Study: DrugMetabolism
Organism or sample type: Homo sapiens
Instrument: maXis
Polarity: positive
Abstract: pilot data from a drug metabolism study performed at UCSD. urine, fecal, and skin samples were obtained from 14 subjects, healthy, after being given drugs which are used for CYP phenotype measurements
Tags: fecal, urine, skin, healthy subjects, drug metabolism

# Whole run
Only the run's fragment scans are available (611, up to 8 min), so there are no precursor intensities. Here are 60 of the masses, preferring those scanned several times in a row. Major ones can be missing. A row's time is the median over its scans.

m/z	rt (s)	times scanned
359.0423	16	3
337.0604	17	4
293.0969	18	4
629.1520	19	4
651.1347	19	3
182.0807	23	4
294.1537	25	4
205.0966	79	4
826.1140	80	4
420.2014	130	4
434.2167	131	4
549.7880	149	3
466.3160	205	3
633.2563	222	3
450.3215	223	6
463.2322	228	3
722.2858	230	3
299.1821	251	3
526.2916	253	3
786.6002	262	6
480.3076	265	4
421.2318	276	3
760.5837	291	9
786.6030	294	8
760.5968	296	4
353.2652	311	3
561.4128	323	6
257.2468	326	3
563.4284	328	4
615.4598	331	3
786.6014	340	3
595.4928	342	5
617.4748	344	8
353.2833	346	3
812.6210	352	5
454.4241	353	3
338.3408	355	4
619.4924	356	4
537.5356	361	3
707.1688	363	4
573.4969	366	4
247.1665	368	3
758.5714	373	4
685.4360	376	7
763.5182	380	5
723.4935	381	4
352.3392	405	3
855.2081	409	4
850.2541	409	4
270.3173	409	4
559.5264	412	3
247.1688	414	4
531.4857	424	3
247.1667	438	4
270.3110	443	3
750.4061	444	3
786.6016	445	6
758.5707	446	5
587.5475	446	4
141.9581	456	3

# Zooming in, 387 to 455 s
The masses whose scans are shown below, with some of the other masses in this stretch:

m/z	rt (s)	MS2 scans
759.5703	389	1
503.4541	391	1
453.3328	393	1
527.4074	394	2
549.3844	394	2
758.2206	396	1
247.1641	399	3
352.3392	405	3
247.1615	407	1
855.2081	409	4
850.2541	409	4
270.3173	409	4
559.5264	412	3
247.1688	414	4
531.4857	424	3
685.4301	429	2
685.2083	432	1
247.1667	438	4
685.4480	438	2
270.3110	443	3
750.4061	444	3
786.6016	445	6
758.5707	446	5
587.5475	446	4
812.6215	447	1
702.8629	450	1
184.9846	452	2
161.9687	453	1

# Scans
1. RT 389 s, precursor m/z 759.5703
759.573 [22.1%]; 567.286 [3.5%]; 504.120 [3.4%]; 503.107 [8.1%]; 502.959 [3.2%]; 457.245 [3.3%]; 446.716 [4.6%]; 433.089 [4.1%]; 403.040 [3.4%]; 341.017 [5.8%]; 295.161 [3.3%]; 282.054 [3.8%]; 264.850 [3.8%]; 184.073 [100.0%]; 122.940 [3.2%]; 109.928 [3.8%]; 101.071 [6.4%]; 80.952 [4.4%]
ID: Tentatively the lipid PC 34:2 (C42H80NO8P, [M+H]+). What was isolated is the M+1 isotope of that ion. (p = 0.50)

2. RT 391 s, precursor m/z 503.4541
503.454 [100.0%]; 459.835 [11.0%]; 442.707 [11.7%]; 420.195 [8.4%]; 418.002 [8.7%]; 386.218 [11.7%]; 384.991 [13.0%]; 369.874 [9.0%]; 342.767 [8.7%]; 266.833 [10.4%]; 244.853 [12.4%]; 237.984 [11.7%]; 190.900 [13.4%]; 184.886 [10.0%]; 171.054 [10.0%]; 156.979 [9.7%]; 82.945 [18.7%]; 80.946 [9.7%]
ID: The ion is C30H60N2NaO2+. Another ion of the same compound would help confirm this. Some main peaks are unassigned, so the spectrum may be mixed.

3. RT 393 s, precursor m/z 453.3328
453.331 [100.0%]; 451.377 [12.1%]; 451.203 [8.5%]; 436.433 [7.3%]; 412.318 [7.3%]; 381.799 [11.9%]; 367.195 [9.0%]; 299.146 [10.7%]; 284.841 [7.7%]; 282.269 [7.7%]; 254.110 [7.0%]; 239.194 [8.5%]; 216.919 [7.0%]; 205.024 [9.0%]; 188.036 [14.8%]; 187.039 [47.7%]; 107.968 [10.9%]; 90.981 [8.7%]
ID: Tentative composition C30H45O3+. A better scan would help confirm this.

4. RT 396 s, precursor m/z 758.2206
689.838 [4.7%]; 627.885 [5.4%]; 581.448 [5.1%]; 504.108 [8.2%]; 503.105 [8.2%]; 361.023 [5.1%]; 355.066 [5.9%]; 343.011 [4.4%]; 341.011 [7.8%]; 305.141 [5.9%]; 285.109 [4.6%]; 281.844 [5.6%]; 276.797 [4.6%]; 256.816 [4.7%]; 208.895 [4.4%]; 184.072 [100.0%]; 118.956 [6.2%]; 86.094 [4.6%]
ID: Reads as siloxane background ion. A better scan would help confirm this. (p = 0.93)

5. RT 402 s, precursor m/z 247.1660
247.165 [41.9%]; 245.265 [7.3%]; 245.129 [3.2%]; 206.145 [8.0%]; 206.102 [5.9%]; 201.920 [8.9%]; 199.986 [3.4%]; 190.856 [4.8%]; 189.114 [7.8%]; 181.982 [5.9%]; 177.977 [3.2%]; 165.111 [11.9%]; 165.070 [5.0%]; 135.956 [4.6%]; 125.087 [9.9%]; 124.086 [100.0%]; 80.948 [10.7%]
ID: Tentative composition C12H19N6+. A better scan would help confirm this. (p = 0.86).
Peak formulas, by exact mass:
124.086 C6H10N3+ (C6H9N3 lost)
189.114 C10H13N4+ (C2H6N2 lost)
247.165 precursor

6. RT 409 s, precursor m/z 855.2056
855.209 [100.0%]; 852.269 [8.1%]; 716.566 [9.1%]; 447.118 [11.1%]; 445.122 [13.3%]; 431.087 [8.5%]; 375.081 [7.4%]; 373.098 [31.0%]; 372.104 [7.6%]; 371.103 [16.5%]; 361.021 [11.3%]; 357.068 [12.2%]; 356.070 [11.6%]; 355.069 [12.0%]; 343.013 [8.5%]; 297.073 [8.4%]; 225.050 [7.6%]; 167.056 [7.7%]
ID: Reads as siloxane background ion. A better scan would help confirm this. (p = 0.93)

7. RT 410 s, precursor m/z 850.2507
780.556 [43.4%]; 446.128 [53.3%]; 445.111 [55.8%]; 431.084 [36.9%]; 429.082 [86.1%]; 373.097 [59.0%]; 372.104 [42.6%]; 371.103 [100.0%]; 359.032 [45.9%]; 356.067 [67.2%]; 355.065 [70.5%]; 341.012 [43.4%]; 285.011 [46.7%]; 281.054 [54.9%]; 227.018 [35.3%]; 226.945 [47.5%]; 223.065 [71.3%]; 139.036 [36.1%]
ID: Reads as siloxane background ion. A better scan would help confirm this. (p = 0.93)

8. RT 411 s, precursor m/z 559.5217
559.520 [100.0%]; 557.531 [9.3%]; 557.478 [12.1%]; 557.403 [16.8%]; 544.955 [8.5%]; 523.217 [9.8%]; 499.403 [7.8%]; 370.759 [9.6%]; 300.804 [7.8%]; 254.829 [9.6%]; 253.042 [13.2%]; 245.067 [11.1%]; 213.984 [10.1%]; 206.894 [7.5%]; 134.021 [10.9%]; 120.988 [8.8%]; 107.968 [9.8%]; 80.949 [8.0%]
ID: Tentative composition C34H68N2NaO2+. Another ion of the same compound would help confirm this.

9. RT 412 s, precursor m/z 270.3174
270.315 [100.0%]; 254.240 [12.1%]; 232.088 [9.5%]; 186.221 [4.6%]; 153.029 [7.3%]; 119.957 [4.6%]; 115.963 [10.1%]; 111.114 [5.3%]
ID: The ion is C18H40N+. A better scan would help confirm this.

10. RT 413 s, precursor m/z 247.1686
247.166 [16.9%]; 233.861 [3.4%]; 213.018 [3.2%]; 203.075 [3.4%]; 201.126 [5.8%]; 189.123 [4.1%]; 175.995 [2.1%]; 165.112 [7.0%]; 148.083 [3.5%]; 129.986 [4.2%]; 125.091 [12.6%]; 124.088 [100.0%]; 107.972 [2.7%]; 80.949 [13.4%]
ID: Tentative composition C12H19N6+. A better scan would help confirm this. (p = 0.90).
Peak formulas, by exact mass:
124.088 C6H10N3+ (C6H9N3 lost)
165.112 C8H13N4+ (C4H6N2 lost)
247.166 precursor

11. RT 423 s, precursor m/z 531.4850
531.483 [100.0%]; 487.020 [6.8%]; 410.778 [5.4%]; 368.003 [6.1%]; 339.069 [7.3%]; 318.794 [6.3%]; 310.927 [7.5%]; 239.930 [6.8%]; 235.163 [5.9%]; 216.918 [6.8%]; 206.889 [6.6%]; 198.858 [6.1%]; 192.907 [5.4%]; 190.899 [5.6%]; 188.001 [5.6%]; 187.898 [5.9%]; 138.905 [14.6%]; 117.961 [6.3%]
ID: The ion is C32H64N2NaO2+. Another ion of the same compound would help confirm this.

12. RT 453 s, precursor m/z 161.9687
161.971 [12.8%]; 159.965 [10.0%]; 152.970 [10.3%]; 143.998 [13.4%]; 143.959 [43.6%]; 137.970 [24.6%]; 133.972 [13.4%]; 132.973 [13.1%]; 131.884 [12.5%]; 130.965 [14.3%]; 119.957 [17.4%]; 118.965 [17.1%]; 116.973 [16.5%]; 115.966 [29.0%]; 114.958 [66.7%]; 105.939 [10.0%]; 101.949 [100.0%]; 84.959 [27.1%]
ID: Mass differences fit CO to 133.972, C2H2O to 119.957.

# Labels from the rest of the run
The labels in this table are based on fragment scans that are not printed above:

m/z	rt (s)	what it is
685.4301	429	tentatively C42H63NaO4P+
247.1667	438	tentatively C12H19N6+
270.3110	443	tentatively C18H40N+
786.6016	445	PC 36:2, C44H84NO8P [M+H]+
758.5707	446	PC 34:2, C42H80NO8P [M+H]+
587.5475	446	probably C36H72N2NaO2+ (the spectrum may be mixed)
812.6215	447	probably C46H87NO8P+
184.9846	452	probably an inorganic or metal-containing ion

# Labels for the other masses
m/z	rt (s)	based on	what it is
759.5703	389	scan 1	perhaps an isotope peak of C42H81NO8P+
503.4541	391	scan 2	probably C30H60N2NaO2+ (the spectrum may be mixed)
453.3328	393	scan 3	tentatively C30H45O3+
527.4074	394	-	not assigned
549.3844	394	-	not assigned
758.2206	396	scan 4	probably a siloxane background ion
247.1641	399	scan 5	tentatively C12H19N6+
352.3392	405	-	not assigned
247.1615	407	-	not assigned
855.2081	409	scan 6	probably a siloxane background ion
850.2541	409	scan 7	probably a siloxane background ion
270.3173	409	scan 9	probably C18H40N+
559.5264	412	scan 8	tentatively C34H68N2NaO2+
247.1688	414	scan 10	tentatively C12H19N6+
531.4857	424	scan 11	probably C32H64N2NaO2+
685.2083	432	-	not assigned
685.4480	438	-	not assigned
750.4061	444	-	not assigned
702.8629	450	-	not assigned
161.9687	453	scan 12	not assigned